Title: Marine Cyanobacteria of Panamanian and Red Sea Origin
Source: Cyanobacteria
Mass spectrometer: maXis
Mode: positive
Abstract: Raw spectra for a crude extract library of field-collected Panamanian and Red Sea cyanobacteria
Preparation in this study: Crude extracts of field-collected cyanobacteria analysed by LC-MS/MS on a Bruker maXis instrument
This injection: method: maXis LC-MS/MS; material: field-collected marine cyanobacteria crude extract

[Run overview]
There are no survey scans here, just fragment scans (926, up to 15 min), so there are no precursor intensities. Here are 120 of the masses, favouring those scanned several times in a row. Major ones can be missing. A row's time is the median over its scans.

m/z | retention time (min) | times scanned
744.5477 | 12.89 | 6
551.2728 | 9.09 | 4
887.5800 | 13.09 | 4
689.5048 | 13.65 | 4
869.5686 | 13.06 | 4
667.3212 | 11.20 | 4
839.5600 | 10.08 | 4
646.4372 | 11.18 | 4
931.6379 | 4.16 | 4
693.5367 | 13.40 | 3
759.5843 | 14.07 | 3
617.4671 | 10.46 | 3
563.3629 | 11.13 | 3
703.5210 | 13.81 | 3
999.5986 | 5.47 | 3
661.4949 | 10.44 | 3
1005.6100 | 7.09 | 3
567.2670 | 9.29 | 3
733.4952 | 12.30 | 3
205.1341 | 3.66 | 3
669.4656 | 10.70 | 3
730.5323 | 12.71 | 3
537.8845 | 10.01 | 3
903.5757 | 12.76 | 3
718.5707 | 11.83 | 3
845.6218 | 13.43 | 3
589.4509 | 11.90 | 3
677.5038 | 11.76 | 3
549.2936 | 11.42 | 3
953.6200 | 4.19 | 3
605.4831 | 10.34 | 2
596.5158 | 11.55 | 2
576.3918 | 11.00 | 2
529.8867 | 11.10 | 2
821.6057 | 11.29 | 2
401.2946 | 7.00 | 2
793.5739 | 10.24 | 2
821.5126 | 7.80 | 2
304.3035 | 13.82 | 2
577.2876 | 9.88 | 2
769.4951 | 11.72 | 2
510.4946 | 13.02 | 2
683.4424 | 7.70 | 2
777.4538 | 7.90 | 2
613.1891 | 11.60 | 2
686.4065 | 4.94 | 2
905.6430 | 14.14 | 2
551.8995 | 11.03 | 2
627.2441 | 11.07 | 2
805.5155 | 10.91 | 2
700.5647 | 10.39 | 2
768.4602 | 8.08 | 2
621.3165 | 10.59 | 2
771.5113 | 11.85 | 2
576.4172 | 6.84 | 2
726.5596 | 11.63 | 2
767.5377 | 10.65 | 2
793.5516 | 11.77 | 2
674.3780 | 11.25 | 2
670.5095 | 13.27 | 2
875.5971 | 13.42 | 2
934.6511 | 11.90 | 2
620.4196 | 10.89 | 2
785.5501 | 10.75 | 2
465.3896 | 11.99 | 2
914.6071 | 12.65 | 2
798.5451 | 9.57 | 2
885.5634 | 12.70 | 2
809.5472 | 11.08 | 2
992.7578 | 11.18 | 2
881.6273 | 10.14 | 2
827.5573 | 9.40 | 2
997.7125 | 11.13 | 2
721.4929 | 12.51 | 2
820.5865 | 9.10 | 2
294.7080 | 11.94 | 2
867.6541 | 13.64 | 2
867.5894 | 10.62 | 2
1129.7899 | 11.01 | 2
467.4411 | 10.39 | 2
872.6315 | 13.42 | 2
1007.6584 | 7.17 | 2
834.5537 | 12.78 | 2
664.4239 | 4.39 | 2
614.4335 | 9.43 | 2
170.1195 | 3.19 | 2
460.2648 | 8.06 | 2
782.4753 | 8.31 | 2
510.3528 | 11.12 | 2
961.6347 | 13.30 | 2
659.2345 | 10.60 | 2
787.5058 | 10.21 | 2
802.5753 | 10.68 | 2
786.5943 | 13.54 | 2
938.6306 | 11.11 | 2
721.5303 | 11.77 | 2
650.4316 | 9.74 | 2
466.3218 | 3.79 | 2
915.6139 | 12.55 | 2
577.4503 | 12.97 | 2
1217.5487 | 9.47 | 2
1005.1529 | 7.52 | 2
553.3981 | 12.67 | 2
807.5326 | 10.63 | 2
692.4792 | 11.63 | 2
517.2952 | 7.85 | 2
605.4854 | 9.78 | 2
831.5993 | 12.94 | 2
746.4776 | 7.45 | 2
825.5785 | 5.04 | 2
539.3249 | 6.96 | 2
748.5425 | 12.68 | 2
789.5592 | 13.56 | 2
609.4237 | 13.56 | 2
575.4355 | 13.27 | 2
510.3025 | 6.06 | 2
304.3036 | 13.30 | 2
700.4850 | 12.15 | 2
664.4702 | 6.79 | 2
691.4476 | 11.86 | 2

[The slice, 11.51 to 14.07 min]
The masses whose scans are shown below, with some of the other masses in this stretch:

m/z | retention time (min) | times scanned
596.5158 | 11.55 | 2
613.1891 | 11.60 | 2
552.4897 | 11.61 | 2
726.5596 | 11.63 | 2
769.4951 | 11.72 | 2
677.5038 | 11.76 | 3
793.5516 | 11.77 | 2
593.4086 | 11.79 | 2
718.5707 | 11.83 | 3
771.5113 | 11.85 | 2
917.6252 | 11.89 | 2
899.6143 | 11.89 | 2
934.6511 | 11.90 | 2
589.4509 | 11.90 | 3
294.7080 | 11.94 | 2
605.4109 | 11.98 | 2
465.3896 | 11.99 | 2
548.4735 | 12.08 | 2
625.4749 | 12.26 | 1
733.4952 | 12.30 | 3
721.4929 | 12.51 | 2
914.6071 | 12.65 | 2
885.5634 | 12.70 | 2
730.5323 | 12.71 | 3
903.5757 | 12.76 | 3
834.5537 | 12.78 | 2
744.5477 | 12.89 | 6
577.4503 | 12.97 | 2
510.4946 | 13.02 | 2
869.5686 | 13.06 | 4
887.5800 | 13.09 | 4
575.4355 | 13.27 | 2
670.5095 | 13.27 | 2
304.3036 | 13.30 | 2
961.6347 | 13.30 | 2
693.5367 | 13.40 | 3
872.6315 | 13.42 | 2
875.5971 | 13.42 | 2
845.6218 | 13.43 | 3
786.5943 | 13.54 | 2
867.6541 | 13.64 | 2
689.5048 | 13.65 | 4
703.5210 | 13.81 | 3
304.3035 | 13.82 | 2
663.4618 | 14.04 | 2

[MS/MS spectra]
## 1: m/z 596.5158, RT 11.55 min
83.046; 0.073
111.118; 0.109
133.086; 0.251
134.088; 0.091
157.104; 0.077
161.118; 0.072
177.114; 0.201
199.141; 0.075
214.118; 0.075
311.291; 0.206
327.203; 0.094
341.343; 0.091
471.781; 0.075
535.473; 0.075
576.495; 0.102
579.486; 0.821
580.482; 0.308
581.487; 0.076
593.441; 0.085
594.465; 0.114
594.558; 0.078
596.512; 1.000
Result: Best ion formula, uncertain: C32H70NO8+. A better scan would help confirm this.
Peak formulas, by exact mass:
- 111.118 C8H15+
- 161.118 C8H17O3+
- 311.291 C20H39O2+
- 327.203 C14H31O8+
- 579.486 C32H67O8+
- 580.482 C31H66NO8+
- 596.512 C32H70NO8+ (precursor)

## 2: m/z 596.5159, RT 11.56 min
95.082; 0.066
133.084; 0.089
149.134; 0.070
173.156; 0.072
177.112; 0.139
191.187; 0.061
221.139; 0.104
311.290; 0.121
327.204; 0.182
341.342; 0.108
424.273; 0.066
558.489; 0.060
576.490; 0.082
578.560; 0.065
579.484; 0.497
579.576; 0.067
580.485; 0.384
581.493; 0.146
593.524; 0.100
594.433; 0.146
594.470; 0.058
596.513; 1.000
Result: Best ion formula, uncertain: C32H70NO8+. A better scan would help confirm this.

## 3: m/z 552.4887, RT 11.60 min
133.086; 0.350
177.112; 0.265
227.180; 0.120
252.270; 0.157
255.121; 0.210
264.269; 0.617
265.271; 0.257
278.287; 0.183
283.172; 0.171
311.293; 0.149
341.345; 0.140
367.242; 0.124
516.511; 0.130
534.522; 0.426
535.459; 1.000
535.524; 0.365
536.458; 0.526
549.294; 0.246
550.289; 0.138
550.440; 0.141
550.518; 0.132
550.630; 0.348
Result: Best ion formula, uncertain: C30H66NO7+. A better scan would help confirm this.

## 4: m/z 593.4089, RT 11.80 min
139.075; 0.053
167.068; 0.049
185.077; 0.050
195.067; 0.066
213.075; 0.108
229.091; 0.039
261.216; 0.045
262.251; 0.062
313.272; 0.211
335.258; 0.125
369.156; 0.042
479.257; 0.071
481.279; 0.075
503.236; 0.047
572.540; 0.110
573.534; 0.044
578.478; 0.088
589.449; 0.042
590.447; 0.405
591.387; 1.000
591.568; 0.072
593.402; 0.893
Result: Best ion formula, uncertain: C32H58NaO8+. A better scan would help confirm this.

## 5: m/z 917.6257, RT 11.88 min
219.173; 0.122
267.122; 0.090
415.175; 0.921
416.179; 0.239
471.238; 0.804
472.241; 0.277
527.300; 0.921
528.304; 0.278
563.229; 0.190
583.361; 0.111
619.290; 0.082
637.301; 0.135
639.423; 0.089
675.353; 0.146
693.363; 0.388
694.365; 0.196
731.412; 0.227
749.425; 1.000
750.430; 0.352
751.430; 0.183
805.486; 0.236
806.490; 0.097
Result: Tentatively CC(C)(C)c1cc(CCC(=O)OCC(CO)(COC(=O)CCc2cc(C(C)(C)C)c(O)c(C(C)(C)C)c2)COC(=O)CCc2cc(C(C)(C)C)c(O)c(C(C)(C)C)c2)cc(C(C)(C)C)c1O (C56H84O10, [M+H]+).
Peak formulas, by exact mass:
- 219.173 C15H23O+
- 267.122 C14H19O5+
- 415.175 C23H27O7+
- 471.238 C27H35O7+
- 527.300 C31H43O7+
- 563.229 C32H35O9+
- 583.361 C35H51O7+
- 619.290 C36H43O9+
- 637.301 C36H45O10+
- 639.423 C39H59O7+
- 675.353 C40H51O9+
- 693.363 C40H53O10+
- 731.412 C44H59O9+
- 749.425 C44H61O10+
- 805.486 C48H69O10+
Chance of each structure for C56H84O10 [M+H]+:
- 66% CC(C)(C)c1cc(CCC(=O)OCC(CO)(COC(=O)CCc2cc(C(C)(C)C)c(O)c(C(C)(C)C)c2)COC(=O)CCc2cc(C(C)(C)C)c(O)c(C(C)(C)C)c2)cc(C(C)(C)C)c1O
- 34% something else

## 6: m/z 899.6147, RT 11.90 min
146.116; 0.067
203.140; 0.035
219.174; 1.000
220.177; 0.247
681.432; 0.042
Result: Elutes with scan 5, and together they fit one molecule, C56H84O10, as [M+H]+ there and [M+H-H2O]+ here. The ion is then C56H83O9+.
Peak formulas, by exact mass:
- 219.174 C15H23O+
- 681.432 C41H61O8+
Chance of each structure for C56H84O10 [M+H-H2O]+:
- 32% CC(C)(C)c1cc(CCC(=O)OCC(CO)(COC(=O)CCc2cc(C(C)(C)C)c(O)c(C(C)(C)C)c2)COC(=O)CCc2cc(C(C)(C)C)c(O)c(C(C)(C)C)c2)cc(C(C)(C)C)c1O
- 68% something else

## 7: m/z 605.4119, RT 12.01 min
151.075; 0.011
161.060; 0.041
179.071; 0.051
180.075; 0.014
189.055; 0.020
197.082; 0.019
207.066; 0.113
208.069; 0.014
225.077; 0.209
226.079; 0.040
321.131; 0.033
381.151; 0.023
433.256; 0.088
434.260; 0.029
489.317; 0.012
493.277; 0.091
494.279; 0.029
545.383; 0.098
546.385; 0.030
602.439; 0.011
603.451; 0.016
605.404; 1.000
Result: Best ion formula, uncertain: C33H58NaO8+.
Peak formulas, by exact mass:
- 151.075 C9H11O2+
- 161.060 C10H9O2+
- 179.071 C10H11O3+
- 189.055 C11H9O3+
- 197.082 C10H13O4+
- 207.066 C11H11O4+
- 225.077 C11H13O5+
- 381.151 C17H26NaO8+
- 433.256 C23H38NaO6+
- 489.317 C27H46NaO6+
- 493.277 C25H42NaO8+
- 605.404 C33H58NaO8+ (precursor)

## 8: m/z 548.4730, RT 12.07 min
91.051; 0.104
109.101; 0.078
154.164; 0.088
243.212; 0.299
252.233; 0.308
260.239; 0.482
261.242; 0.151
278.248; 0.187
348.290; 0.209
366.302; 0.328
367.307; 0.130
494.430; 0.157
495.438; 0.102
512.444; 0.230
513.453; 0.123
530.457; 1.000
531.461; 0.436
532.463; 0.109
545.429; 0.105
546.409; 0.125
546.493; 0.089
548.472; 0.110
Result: Tentatively the lipid Cer 34:4;O3 (C34H61NO4, [M+H]+).
Peak formulas, by exact mass:
- 109.101 C8H13+
- 243.212 C18H27+
- 252.233 C16H30NO+
- 260.239 C18H30N+
- 278.248 C18H32NO+
- 348.290 C22H38NO2+
- 366.302 C22H40NO3+
- 494.430 C34H56NO+
- 495.438 C31H59O4+
- 512.444 C34H58NO2+
- 530.457 C34H60NO3+
- 548.472 C34H62NO4+ (precursor)

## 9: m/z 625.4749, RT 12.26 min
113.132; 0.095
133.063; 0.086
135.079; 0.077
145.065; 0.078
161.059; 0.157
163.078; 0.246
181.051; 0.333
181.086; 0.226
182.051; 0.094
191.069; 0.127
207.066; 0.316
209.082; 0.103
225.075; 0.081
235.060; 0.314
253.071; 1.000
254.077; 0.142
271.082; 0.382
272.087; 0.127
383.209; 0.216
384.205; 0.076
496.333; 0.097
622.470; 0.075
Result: Best ion formula, uncertain: C36H65O8+.
Peak formulas, by exact mass:
- 113.132 C8H17+
- 135.079 C9H11O+
- 145.065 C10H9O+
- 161.059 C10H9O2+
- 181.051 C9H9O4+
- 181.086 C10H13O3+
- 191.069 C11H11O3+
- 207.066 C11H11O4+
- 209.082 C11H13O4+
- 225.075 C11H13O5+
- 235.060 C12H11O5+
- 253.071 C12H13O6+
- 271.082 C12H15O7+
- 383.209 C20H31O7+

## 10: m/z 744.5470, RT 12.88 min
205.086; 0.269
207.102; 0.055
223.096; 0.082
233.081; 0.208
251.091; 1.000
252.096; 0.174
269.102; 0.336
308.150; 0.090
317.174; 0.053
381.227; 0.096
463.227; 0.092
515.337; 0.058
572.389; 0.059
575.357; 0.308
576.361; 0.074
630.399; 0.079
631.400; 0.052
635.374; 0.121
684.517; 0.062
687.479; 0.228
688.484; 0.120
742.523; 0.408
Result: Best ion formula, uncertain: C41H79NO8P+. A better scan would help confirm this.
Peak formulas, by exact mass:
- 205.086 C12H13O3+
- 207.102 C12H15O3+
- 223.096 C12H15O4+
- 251.091 C13H15O5+
- 308.150 C16H22NO5+
- 688.484 C37H71NO8P+

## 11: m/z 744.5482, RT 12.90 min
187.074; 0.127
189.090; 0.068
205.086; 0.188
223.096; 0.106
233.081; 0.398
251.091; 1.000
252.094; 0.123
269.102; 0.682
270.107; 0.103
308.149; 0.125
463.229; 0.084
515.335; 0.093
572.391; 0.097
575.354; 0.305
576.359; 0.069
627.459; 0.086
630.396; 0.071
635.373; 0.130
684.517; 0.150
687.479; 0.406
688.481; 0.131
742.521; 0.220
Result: Best ion formula, uncertain: C41H79NO8P+. A better scan would help confirm this.
Peak formulas, by exact mass:
- 189.090 C12H13O2+
- 205.086 C12H13O3+
- 223.096 C12H15O4+
- 251.091 C13H15O5+
- 308.149 C16H22NO5+
- 627.459 C39H64O4P+

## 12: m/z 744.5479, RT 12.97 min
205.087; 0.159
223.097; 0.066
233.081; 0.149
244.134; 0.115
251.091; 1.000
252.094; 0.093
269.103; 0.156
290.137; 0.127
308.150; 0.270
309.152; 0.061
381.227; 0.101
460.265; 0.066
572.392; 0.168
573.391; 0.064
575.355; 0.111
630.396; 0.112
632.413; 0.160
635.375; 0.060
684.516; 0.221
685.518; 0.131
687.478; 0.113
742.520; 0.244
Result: Best ion formula, uncertain: C41H79NO8P+. A better scan would help confirm this.
Peak formulas, by exact mass:
- 205.087 C12H13O3+
- 223.097 C12H15O4+
- 244.134 C15H18NO2+
- 251.091 C13H15O5+
- 308.150 C16H22NO5+
- 573.391 C31H58O7P+
- 685.518 C39H74O7P+

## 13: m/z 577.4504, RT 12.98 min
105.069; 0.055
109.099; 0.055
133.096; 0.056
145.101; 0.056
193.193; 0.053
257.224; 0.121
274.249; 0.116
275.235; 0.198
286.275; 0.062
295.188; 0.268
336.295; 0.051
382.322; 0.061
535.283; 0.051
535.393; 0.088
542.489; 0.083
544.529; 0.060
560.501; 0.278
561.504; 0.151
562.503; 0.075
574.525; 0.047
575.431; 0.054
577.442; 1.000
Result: Best ion formula, uncertain: C35H61O6+. A better scan would help confirm this.

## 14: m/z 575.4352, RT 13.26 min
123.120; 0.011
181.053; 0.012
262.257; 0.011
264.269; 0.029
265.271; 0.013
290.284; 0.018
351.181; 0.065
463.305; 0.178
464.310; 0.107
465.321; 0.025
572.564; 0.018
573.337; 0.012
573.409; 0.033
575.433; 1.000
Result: C33H60NaO6+; most likely C33H60O6 as [M+Na]+. No structure assigned.
Peak formulas, by exact mass:
- 351.181 C17H28NaO6+
- 463.305 C25H44NaO6+
- 575.433 C33H60NaO6+ (precursor)
Chance of each structure for C33H60O6 [M+Na]+:
- 25% tris(2-ethylhexyl) cyclohexane-1,2,4-tricarboxylate, CCCCC(CC)COC(=O)C1CCC(C(=O)OCC(CC)CCCC)C(C(=O)OCC(CC)CCCC)C1
- 10% tris(2-ethylhexyl) cyclohexane-1,3,5-tricarboxylate, CCCCC(CC)COC(=O)C1CC(C(=O)OCC(CC)CCCC)CC(C(=O)OCC(CC)CCCC)C1
- 4% tris(2-ethylhexyl) cyclohexane-1,2,3-tricarboxylate, CCCCC(CC)COC(=O)C1CCCC(C(=O)OCC(CC)CCCC)C1C(=O)OCC(CC)CCCC
- 3% tris(6-methylheptyl) cyclohexane-1,2,4-tricarboxylate, CC(C)CCCCCOC(=O)C1CCC(C(=O)OCCCCCC(C)C)C(C(=O)OCCCCCC(C)C)C1
- 58% something else

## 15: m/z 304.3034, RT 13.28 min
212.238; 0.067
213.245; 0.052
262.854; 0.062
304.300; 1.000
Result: Best ion formula, uncertain: C21H38N+. A better scan would help confirm this.
Peak formulas, by exact mass:
- 212.238 C14H30N+
- 304.300 C21H38N+ (precursor)

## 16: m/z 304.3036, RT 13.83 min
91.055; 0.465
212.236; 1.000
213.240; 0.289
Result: Best ion formula, uncertain: C21H38N+.
Peak formulas, by exact mass:
- 91.055 C7H7+
- 212.236 C14H30N+

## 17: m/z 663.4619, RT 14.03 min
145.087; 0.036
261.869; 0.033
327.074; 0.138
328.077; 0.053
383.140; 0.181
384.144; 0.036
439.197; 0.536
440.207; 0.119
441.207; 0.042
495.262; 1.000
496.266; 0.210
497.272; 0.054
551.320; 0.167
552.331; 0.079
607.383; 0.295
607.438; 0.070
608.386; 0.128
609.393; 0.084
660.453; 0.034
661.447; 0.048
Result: [M+H]+ of C42H63O4P, probably Tris(2,4-di-tert-butylphenyl)phosphate, CC(C)(C)c1ccc(OP(=O)(Oc2ccc(C(C)(C)C)cc2C(C)(C)C)Oc2ccc(C(C)(C)C)cc2C(C)(C)C)c(C(C)(C)C)c1.
Peak formulas, by exact mass:
- 327.074 C18H16O4P+
- 383.140 C22H24O4P+
- 495.262 C30H40O4P+
Chance of each structure for C42H63O4P [M+H]+:
- 83% Tris(2,4-di-tert-butylphenyl)phosphate, CC(C)(C)c1ccc(OP(=O)(Oc2ccc(C(C)(C)C)cc2C(C)(C)C)Oc2ccc(C(C)(C)C)cc2C(C)(C)C)c(C(C)(C)C)c1
- 17% something else

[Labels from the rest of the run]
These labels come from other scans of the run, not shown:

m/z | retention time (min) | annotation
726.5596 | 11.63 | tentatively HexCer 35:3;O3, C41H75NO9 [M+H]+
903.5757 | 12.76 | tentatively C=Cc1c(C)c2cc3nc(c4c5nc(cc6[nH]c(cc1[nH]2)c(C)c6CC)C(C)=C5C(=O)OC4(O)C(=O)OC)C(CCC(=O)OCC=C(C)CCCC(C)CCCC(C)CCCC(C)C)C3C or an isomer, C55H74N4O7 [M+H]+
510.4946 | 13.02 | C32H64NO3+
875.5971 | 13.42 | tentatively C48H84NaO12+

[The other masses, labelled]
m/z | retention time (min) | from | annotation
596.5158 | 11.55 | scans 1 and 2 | tentatively C32H70NO8+, in a PEG-type series, so probably a contaminant
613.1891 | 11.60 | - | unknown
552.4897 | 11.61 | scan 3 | tentatively C30H66NO7+, in a PEG-type series, so probably a contaminant
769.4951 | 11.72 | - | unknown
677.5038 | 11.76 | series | probably a PEG-type polymer or detergent, one of a series 44.026 Da apart in neutral mass
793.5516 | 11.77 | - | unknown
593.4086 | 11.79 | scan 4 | tentatively C32H58NaO8+
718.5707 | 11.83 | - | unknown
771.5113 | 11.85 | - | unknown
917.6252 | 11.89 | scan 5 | tentatively CC(C)(C)c1cc(CCC(=O)OCC(CO)(COC(=O)CCc2cc(C(C)(C)C)c(O)c(C(C)(C)C)c2)COC(=O)CCc2cc(C(C)(C)C)c(O)c(C(C)(C)C)c2)cc(C(C)(C)C)c1O, C56H84O10 [M+H]+, usually a lab contaminant
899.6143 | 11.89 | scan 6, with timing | probably [M+H-H2O]+ of the molecule that gives 917.6252 (C56H84O10), usually a lab contaminant
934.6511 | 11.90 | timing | probably [M+NH4]+ of the molecule that gives 917.6252 (C56H84O10), usually a lab contaminant
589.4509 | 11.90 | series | probably a PEG-type polymer or detergent, one of a series 44.026 Da apart in neutral mass
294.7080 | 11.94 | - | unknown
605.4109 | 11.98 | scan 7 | tentatively C33H58NaO8+
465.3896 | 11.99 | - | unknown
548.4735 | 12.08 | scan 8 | tentatively Cer 34:4;O3, C34H61NO4 [M+H]+
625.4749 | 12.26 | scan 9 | tentatively C36H65O8+
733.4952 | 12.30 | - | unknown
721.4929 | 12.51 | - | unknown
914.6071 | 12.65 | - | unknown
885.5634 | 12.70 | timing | probably [M+H-H2O]+ of the molecule that gives 903.5757 (C55H74N4O7)
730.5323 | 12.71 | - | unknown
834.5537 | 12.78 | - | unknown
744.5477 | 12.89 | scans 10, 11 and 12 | tentatively C41H79NO8P+
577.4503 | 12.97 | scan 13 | tentatively C35H61O6+
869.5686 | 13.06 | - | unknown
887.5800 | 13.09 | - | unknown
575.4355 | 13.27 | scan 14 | probably C33H60O6 [M+Na]+
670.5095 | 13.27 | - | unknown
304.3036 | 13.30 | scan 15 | tentatively C21H38N+
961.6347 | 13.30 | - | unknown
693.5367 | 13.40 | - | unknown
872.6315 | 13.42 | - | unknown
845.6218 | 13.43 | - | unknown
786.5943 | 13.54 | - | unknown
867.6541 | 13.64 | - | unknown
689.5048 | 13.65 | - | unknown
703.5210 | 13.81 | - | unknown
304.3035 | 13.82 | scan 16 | tentatively C21H38N+
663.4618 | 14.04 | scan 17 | likely Tris(2,4-di-tert-butylphenyl)phosphate, C42H63O4P [M+H]+, usually a lab contaminant

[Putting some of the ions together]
- At 11.89 min, 3 masses probably come from one molecule, tentatively CC(C)(C)c1cc(CCC(=O)OCC(CO)(COC(=O)CCc2cc(C(C)(C)C)c(O)c(C(C)(C)C)c2)COC(=O)CCc2cc(C(C)(C)C)c(O)c(C(C)(C)C)c2)cc(C(C)(C)C)c1O (C56H84O10), usually a lab contaminant: 917.6252 [M+H]+, 934.6511 [M+NH4]+ and 899.6143 [M+H-H2O]+.
- At 12.76 min, 2 masses probably come from one molecule, tentatively C=Cc1c(C)c2cc3nc(c4c5nc(cc6[nH]c(cc1[nH]2)c(C)c6CC)C(C)=C5C(=O)OC4(O)C(=O)OC)C(CCC(=O)OCC=C(C)CCCC(C)CCCC(C)CCCC(C)C)C3C or an isomer (C55H74N4O7): 903.5757 [M+H]+ and 885.5634 [M+H-H2O]+.